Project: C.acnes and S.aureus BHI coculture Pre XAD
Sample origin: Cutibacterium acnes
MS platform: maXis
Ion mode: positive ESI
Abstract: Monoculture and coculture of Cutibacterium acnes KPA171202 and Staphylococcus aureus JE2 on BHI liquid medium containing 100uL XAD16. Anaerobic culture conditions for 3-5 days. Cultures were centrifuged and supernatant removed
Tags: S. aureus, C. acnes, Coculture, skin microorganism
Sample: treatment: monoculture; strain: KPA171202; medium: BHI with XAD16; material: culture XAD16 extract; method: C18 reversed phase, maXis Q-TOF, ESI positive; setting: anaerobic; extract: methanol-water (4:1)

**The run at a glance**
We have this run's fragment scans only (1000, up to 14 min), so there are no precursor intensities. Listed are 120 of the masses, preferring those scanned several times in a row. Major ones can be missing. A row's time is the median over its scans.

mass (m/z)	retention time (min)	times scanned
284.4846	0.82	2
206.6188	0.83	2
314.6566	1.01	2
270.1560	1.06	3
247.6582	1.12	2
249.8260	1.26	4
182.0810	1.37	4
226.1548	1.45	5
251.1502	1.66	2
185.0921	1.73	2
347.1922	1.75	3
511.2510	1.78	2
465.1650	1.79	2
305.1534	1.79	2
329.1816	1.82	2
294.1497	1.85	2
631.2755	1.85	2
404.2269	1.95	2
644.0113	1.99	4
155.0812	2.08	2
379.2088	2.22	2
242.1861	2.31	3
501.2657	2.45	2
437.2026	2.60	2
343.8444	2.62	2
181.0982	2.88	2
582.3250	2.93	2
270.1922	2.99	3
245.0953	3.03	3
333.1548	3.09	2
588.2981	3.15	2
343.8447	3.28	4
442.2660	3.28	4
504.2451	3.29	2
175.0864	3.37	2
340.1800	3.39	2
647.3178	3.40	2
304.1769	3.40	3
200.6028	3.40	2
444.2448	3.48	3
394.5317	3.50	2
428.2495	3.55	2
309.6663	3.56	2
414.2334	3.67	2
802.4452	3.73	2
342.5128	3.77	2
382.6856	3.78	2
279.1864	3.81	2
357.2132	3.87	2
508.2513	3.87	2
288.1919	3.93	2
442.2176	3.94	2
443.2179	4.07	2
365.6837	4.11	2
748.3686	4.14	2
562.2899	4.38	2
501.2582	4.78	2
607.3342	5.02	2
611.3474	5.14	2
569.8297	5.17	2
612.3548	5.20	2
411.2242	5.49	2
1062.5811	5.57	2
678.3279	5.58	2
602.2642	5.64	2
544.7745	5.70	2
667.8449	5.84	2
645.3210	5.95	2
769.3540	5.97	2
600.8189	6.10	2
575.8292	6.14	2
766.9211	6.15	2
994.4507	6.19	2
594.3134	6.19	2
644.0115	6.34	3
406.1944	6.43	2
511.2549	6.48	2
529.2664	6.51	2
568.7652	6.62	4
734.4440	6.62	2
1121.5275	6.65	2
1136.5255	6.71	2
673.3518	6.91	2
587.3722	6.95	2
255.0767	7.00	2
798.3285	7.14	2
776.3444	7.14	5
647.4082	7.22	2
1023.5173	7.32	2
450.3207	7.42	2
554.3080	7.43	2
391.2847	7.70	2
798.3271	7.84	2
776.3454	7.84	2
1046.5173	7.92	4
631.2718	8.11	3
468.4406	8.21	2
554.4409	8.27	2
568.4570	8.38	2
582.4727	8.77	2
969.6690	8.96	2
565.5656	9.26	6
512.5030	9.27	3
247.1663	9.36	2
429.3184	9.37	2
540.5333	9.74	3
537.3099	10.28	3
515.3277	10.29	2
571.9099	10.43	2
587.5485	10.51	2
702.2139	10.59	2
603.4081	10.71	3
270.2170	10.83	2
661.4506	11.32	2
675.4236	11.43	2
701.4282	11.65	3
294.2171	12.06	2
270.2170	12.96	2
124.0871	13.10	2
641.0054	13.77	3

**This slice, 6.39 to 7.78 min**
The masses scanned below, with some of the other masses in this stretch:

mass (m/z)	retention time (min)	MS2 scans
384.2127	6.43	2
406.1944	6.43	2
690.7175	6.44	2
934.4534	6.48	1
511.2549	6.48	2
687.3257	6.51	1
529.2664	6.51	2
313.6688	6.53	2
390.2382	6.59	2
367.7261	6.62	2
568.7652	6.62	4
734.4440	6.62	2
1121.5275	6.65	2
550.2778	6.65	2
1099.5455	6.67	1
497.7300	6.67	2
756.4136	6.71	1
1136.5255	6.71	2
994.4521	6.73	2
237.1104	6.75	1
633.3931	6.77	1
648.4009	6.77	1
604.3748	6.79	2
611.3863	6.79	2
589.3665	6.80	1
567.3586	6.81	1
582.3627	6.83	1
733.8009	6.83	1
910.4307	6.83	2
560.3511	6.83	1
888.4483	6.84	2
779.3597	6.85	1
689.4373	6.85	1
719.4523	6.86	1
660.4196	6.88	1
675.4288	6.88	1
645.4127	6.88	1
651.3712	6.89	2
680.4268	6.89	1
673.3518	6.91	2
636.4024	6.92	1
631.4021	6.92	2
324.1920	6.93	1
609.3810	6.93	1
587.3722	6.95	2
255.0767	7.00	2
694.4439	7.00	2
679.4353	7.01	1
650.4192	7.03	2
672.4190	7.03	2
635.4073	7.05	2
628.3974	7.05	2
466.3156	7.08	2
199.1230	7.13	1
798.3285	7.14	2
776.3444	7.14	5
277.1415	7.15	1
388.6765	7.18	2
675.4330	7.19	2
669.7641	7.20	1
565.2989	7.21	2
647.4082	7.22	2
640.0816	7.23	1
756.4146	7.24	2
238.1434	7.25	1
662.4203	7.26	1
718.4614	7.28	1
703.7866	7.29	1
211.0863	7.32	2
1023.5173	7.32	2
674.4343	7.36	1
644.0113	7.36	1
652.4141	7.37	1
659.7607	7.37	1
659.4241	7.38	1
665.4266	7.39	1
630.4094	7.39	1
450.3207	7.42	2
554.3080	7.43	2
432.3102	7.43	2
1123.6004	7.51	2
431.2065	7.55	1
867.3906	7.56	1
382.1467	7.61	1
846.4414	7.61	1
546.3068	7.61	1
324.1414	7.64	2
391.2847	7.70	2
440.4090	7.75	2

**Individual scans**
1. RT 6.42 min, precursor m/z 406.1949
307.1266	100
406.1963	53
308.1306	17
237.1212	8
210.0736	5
Ion C18H29N3NaO6+, likely [M+Na]+ of C18H29N3O6; structure open.
Peak assignments: 406.1963 precursor; 307.1266 C13H20N2NaO5+; 237.1212 C10H18N2NaO3+; 210.0736 C8H13NNaO4+

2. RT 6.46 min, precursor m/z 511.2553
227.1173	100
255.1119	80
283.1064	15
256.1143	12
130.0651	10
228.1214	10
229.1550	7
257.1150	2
Ion C27H35N4O6+, likely [M+H]+ of C27H34N4O6; structure open.
Peak assignments: 283.1064 C16H15N2O3+; 255.1119 C15H15N2O2+; 229.1550 C11H21N2O3+; 227.1173 C14H15N2O+; 130.0651 C9H8N+

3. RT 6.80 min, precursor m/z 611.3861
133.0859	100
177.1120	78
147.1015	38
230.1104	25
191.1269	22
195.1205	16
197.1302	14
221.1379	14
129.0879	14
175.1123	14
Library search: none. Formula: undetermined. Low-mass fragments fit 147.1015 C7H15O3+, 133.0859 C6H13O3+. Possible markers: 133.0859 (polyethylene glycol unit).

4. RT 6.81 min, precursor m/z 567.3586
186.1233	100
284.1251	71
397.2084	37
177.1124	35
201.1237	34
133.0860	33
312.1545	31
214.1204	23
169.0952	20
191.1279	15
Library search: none. Formula: undetermined. Low-mass fragments fit 133.0860 C6H13O3+. Possible markers: 133.0860 (polyethylene glycol unit).

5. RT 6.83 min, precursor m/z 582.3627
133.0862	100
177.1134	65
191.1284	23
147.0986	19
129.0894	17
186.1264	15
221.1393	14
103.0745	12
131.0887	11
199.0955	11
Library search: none. Formula: undetermined. Low-mass fragments fit 133.0862 C6H13O3+. Possible markers: 133.0862 (polyethylene glycol unit).

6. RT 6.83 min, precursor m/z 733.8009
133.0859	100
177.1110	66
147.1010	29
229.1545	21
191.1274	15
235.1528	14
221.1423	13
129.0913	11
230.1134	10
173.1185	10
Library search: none. Formula: undetermined. Low-mass fragments fit 133.0859 C6H13O3+, 129.0913 C7H13O2+. Possible markers: 133.0859 (polyethylene glycol unit).

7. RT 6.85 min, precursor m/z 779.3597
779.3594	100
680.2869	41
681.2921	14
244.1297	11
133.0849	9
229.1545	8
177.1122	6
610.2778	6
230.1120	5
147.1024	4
Best ion formula, uncertain: C37H52N6NaO11+. Another ion of the same compound would help confirm this.
Peak assignments: 779.3594 precursor; 680.2869 C32H43N5NaO10+; 229.1545 C11H21N2O3+; 147.1024 C7H15O3+

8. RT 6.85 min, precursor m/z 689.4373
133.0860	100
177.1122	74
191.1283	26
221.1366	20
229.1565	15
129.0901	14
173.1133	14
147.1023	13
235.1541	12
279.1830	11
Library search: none. Formula: undetermined. Low-mass fragments fit 147.1023 C7H15O3+, 133.0860 C6H13O3+. Possible markers: 133.0860 (polyethylene glycol unit).

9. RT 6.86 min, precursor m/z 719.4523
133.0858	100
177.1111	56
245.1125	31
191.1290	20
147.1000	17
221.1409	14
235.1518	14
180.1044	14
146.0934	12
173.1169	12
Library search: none. Formula: undetermined. Low-mass fragments fit 133.0858 C6H13O3+. Possible markers: 133.0858 (polyethylene glycol unit).

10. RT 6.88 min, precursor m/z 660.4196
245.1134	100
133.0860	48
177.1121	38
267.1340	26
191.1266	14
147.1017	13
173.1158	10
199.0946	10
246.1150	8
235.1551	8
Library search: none. Formula: undetermined. Low-mass fragments fit 147.1017 C7H15O3+, 133.0860 C6H13O3+. Possible markers: 133.0860 (polyethylene glycol unit).

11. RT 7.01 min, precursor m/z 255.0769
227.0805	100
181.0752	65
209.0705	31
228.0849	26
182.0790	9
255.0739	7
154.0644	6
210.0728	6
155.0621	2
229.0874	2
Ion C14H11N2O3+, likely [M+H]+ of C14H10N2O3; structure open.
Ranked candidates for C14H10N2O3 [M+H]+: 9H-Pyrido(3,4-b)indole-3-carboxylic acid, 1-acetyl-, CC(=O)c1nc(C(=O)O)cc2c1[nH]c1ccccc12 (0.15); O=C(O)c1cc2c([nH]c3ccccc32)c(C=CO)n1 (in silico) (0.10); not listed (0.75)
Peak assignments: 255.0739 precursor; 227.0805 C13H11N2O2+; 209.0705 C13H9N2O+; 181.0752 C12H9N2+; 154.0644 C11H8N+

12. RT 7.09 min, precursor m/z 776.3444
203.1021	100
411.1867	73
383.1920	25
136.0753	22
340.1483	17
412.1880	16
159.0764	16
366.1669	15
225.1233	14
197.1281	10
Ion C35H50N7O13+, likely [M+H]+ of C35H49N7O13; structure open. Class: Polypeptides.
Ranked candidates for C35H49N7O13 [M+H]+: CC(C)CC(NC(=O)C1CCC(=O)N1)C(=O)NC(CC(=O)O)C(=O)NC(C)C(=O)NC(Cc1ccc(O)cc1)C(=O)N1CCCC1C(=O)NC(CO)C(=O)O (in silico) (0.10); not listed (0.90)
Peak assignments: 225.1233 C11H17N2O3+; 203.1021 C8H15N2O4+; 197.1281 C10H17N2O2+; 159.0764 C6H11N2O3+; 136.0753 C8H10NO+

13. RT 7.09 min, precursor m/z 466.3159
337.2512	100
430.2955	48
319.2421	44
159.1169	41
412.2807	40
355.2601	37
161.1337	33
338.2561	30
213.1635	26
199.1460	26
Neutral formula C26H43NO6 ([M+H]+); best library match glycohyocholic acid, SMILES CC(CCC(=O)NCC(=O)O)C1CCC2C3C(O)C(O)C4CC(O)CCC4(C)C3CCC12C. Belongs to Lipids and lipid-like molecules > Steroids and steroid derivatives.
Peak assignments: 430.2955 C26H40NO4+; 412.2807 C23H40O6+•; 337.2512 C24H33O+; 319.2421 C24H31+; 213.1635 C16H21+; 159.1169 C12H15+

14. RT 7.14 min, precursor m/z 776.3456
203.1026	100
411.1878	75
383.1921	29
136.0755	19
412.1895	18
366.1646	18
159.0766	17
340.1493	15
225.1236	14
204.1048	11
Ion C35H50N7O13+, likely [M+H]+ of C35H49N7O13; structure open. Class: Polypeptides.
Ranked candidates for C35H49N7O13 [M+H]+: CC(C)CC(NC(=O)C1CCC(=O)N1)C(=O)NC(CC(=O)O)C(=O)NC(C)C(=O)NC(Cc1ccc(O)cc1)C(=O)N1CCCC1C(=O)NC(CO)C(=O)O (in silico) (0.10); not listed (0.90)
Peak assignments: 340.1493 C15H22N3O6+; 225.1236 C11H17N2O3+; 203.1026 C8H15N2O4+; 159.0766 C6H11N2O3+; 136.0755 C8H10NO+

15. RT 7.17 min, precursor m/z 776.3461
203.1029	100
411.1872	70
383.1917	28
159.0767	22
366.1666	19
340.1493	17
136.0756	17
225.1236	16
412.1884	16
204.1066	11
Ion C35H50N7O13+, likely [M+H]+ of C35H49N7O13; structure open. Class: Polypeptides.
Ranked candidates for C35H49N7O13 [M+H]+: CC(C)CC(NC(=O)C1CCC(=O)N1)C(=O)NC(CC(=O)O)C(=O)NC(C)C(=O)NC(Cc1ccc(O)cc1)C(=O)N1CCCC1C(=O)NC(CO)C(=O)O (in silico) (0.10); not listed (0.90)
Peak assignments: 340.1493 C15H22N3O6+; 225.1236 C11H17N2O3+; 159.0767 C6H11N2O3+; 136.0756 C8H10NO+

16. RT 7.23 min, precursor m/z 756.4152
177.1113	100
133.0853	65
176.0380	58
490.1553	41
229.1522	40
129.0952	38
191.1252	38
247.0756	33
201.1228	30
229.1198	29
Formula only (level 4): C41H51F2N9O3, [M+H]+.
Peak assignments: 490.1553 C23H18F2N9O2+; 201.1228 C9H17N2O3+

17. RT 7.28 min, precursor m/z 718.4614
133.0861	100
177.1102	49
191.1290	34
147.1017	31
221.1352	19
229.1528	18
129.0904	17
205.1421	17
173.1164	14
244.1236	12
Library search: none. Formula: undetermined. Low-mass fragments fit 147.1017 C7H15O3+, 133.0861 C6H13O3+. Possible markers: 133.0861 (polyethylene glycol unit).

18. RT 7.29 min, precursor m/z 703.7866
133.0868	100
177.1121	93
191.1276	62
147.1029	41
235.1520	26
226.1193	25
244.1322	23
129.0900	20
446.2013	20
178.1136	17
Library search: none. Formula: undetermined.

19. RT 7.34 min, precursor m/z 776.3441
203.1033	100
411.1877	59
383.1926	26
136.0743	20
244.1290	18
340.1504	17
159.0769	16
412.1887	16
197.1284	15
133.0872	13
Ion C35H50N7O13+, likely [M+H]+ of C35H49N7O13; structure open. Class: Polypeptides.
Peak assignments: 244.1290 C10H18N3O4+; 197.1284 C10H17N2O2+; 159.0769 C6H11N2O3+; 136.0743 C6H8N4+•

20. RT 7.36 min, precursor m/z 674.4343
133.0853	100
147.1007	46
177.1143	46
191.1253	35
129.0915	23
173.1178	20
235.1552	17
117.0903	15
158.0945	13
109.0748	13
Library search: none. Formula: undetermined. Low-mass fragments fit 173.1178 C9H17O3+, 129.0915 C7H13O2+.

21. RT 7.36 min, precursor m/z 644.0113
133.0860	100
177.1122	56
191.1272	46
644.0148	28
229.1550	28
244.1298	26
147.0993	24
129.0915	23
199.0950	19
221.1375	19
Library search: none. Formula: undetermined. Low-mass fragments fit 133.0860 C6H13O3+, 129.0915 C7H13O2+. Possible markers: 133.0860 (polyethylene glycol unit).

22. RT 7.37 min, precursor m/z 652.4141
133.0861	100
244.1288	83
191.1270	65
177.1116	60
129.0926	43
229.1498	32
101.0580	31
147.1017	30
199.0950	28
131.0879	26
Best ion formula, uncertain: C28H62NO15+. This scan alone may not settle the call.

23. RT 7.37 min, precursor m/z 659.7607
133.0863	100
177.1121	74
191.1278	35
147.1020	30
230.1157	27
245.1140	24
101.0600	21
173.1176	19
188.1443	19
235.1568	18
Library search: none. Formula: undetermined. Low-mass fragments fit 173.1176 C9H17O3+, 147.1020 C7H15O3+, 133.0863 C6H13O3+, 101.0600 C5H9O2+. Possible markers: 133.0863 (polyethylene glycol unit).

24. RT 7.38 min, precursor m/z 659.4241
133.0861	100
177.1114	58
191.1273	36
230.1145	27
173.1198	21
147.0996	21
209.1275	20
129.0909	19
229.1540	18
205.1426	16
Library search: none. Formula: undetermined. Low-mass fragments fit 133.0861 C6H13O3+, 129.0909 C7H13O2+. Possible markers: 133.0861 (polyethylene glycol unit).

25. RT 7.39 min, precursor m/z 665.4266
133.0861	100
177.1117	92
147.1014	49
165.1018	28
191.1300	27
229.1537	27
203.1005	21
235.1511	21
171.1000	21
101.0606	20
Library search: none. Formula: undetermined. Low-mass fragments fit 133.0861 C6H13O3+. Possible markers: 133.0861 (polyethylene glycol unit).

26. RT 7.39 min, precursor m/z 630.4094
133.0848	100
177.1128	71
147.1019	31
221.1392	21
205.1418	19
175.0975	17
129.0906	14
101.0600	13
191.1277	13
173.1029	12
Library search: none. Formula: undetermined. Low-mass fragments fit 173.1029 C6H13N4O2+, 147.1019 C7H15O3+, 101.0600 C5H9O2+.

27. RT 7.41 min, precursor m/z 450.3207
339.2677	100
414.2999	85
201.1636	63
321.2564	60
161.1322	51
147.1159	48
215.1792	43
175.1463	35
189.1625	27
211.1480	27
Level 3: C26H43NO5 | [M+H]+ | Glycoursodeoxycholic acid or isomer | CC(CCC(=O)NCC(=O)O)C1CCC2C3C(O)CC4CC(O)CCC4(C)C3CCC12C Ambiguous: glycodeoxycholic acid (CC(CCC(=O)NCC(=O)O)C1CCC2C3CCC4CC(O)CCC4(C)C3CC(O)C12C) fits too. Belongs to Lipids and lipid-like molecules / Steroids and steroid derivatives.
Peak assignments: 414.2999 C26H40NO3+; 339.2677 C24H35O+; 321.2564 C24H33+; 215.1792 C16H23+; 211.1480 C16H19+; 201.1636 C15H21+; 161.1322 C12H17+; 147.1159 C11H15+

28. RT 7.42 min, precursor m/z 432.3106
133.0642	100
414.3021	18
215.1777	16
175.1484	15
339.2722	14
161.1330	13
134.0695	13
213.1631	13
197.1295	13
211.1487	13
Elutes with scan 27, and together they fit one molecule, C26H43NO5, as [M+H]+ there and [M+H-H2O]+ here. That would make the ion C26H42NO4+.
Peak assignments: 414.3021 C26H40NO3+; 213.1631 C16H21+; 211.1487 C16H19+; 175.1484 C13H19+; 161.1330 C12H17+; 133.0642 C9H9O+

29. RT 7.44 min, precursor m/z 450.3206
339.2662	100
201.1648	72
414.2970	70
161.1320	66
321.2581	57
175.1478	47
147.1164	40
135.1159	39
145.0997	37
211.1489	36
The ion is C26H44NO5+. Class: Steroids and steroid derivatives. This scan alone may not settle the call.
Peak assignments: 321.2581 C24H33+; 211.1489 C16H19+; 175.1478 C13H19+; 161.1320 C12H17+; 147.1164 C11H15+; 135.1159 C10H15+

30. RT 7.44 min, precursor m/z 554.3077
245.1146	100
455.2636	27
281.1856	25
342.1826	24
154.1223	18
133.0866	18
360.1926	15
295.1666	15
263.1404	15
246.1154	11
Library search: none. Formula: undetermined. Low-mass fragments fit 133.0866 C6H13O3+. Possible markers: 133.0866 (polyethylene glycol unit).

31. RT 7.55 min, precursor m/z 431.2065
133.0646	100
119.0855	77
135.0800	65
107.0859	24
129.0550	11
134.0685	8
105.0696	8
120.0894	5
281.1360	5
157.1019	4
Best ion formula, uncertain: C24H31O7+.
Peak assignments: 157.1019 C12H13+; 135.0800 C9H11O+; 133.0646 C9H9O+; 129.0550 C6H9O3+; 119.0855 C9H11+; 107.0859 C8H11+; 105.0696 C8H9+

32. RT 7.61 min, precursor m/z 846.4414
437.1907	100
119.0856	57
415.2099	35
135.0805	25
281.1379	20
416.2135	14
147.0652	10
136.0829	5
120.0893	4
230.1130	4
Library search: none. Formula: undetermined. Low-mass fragments fit 135.0805 C9H11O+, 119.0856 C9H11+.

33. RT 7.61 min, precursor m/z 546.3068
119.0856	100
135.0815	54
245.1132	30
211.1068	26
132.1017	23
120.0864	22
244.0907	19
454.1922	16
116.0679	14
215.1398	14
Best ion formula, uncertain: C30H44NO8+. This scan alone may not settle the call.

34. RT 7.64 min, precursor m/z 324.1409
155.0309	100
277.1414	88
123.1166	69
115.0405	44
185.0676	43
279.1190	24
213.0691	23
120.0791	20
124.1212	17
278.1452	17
Ion C14H23NNaO6+, likely [M+Na]+ of C14H23NO6; structure open.
Peak assignments: 279.1190 C13H20NaO5+; 185.0676 C8H11NO4+•; 155.0309 C5H8NaO4+; 123.1166 C9H15+; 120.0791 C6H11NNa+

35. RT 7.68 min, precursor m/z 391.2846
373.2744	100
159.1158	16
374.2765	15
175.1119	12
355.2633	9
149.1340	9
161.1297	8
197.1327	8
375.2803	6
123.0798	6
The ion is C24H39O4+. This scan alone may not settle the call.
Peak assignments: 373.2744 C24H37O3+; 355.2633 C24H35O2+; 197.1327 C15H17+; 175.1119 C12H15O+; 159.1158 C12H15+; 123.0798 C8H11O+

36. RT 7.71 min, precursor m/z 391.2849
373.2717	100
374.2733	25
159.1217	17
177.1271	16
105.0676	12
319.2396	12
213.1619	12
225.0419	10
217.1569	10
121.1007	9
The ion is C24H39O4+. Class: Steroids and steroid derivatives.
Ranked candidates for C24H38O4 [M+H]+: 3a,7k-chenodeoxy-cholic-acid, CC(CCC(=O)O)C1CCC2C3C(=O)CC4CC(O)CCC4(C)C3CCC12C (0.08); CC(=O)C1CCC2(C)C1C(O)CC1C3(C)CCC(=O)OC(C)(C)C3CCC12C (0.03); not listed (0.89)
Peak assignments: 373.2717 C24H37O3+; 177.1271 C12H17O+; 121.1007 C9H13+

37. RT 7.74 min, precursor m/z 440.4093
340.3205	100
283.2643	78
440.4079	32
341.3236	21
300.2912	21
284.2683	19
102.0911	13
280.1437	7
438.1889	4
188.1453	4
Ion C27H54NO3+, likely [M+H]+ of C27H53NO3; structure open. Class: Fatty Acyls. This scan alone may not settle the call.
Ranked candidates for C27H53NO3 [M+H]+: CCCCCCCCCCCCCCCC(=O)OCCN1C(C)(C)CC(O)CC1(C)C (in silico) (0.19); not listed (0.81)
Peak assignments: 440.4079 precursor; 340.3205 C21H42NO2+; 283.2643 C18H35O2+; 102.0911 C5H12NO+

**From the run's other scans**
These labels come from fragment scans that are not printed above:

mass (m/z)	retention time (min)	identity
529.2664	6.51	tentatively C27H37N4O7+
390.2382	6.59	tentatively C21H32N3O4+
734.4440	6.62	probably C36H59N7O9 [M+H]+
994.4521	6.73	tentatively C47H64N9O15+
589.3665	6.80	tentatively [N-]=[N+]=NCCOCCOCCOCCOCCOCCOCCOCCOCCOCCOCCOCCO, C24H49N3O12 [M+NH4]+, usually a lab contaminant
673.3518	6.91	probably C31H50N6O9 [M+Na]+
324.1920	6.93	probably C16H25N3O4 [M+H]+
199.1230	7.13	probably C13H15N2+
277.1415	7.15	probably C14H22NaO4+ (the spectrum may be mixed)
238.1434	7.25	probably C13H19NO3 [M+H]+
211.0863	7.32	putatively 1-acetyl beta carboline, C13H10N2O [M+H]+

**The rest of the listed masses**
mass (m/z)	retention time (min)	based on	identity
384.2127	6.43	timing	probably [M+H]+ of the molecule that gives 406.1944 (C18H29N3O6)
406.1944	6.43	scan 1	probably C18H29N3O6 [M+Na]+
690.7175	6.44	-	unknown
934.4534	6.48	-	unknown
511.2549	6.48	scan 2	probably C27H34N4O6 [M+H]+
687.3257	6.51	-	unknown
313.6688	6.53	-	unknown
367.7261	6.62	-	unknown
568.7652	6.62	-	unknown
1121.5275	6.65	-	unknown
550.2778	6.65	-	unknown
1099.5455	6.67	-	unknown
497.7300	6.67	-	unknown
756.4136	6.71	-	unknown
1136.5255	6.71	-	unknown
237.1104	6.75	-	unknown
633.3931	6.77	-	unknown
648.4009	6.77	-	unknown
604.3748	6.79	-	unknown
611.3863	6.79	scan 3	unknown
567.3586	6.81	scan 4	unknown
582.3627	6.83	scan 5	unknown
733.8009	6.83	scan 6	unknown
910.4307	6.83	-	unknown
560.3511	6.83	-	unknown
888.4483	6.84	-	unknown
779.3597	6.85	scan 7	tentatively C37H52N6NaO11+
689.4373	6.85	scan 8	unknown
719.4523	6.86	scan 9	unknown
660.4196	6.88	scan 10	unknown
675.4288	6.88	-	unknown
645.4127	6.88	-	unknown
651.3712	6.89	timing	probably [M+H]+ of the molecule that gives 673.3518 (C31H50N6O9)
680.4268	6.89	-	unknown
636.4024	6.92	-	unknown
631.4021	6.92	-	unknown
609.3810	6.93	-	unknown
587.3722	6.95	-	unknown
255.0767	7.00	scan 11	probably C14H10N2O3 [M+H]+
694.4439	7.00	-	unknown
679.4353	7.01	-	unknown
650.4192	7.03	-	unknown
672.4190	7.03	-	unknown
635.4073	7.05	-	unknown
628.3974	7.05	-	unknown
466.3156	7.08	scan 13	putatively glycohyocholic acid, C26H43NO6 [M+H]+
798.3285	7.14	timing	probably [M+Na]+ of the molecule that gives 776.3444 (C35H49N7O13)
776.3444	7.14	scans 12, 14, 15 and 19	probably C35H49N7O13 [M+H]+
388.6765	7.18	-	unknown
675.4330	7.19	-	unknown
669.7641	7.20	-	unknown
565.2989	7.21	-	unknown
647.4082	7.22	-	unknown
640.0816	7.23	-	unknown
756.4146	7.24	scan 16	probably C41H51F2N9O3 [M+H]+
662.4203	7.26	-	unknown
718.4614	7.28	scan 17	unknown
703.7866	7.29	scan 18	unknown
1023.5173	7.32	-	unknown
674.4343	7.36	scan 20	unknown
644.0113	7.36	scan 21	unknown
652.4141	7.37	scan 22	tentatively C28H62NO15+
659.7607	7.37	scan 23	unknown
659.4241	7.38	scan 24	unknown
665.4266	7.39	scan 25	unknown
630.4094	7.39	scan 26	unknown
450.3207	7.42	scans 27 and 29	tentatively Glycoursodeoxycholic acid or an isomer, C26H43NO5 [M+H]+
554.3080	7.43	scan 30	unknown
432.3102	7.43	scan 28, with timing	probably [M+H-H2O]+ of the molecule that gives 450.3207 (tentatively Glycoursodeoxycholic acid or an isomer)
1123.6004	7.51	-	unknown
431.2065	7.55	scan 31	tentatively C24H31O7+
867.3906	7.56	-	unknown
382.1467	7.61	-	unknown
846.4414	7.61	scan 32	unknown
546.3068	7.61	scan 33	tentatively C30H44NO8+
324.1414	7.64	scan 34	probably C14H23NO6 [M+Na]+
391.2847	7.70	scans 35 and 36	probably C24H39O4+
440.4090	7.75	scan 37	probably C27H53NO3 [M+H]+

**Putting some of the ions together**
- At 6.43 min, 2 masses probably come from one molecule, C18H29N3O6: 406.1944 [M+Na]+ and 384.2127 [M+H]+.
- At 6.91 min, 2 masses probably come from one molecule, C31H50N6O9: 673.3518 [M+Na]+ and 651.3712 [M+H]+.
- At 7.14 min, 2 masses probably come from one molecule, C35H49N7O13: 776.3444 [M+H]+ and 798.3285 [M+Na]+.
- At 7.42 min, 2 masses probably come from one molecule, tentatively Glycoursodeoxycholic acid or an isomer (C26H43NO5): 450.3207 [M+H]+ and 432.3102 [M+H-H2O]+.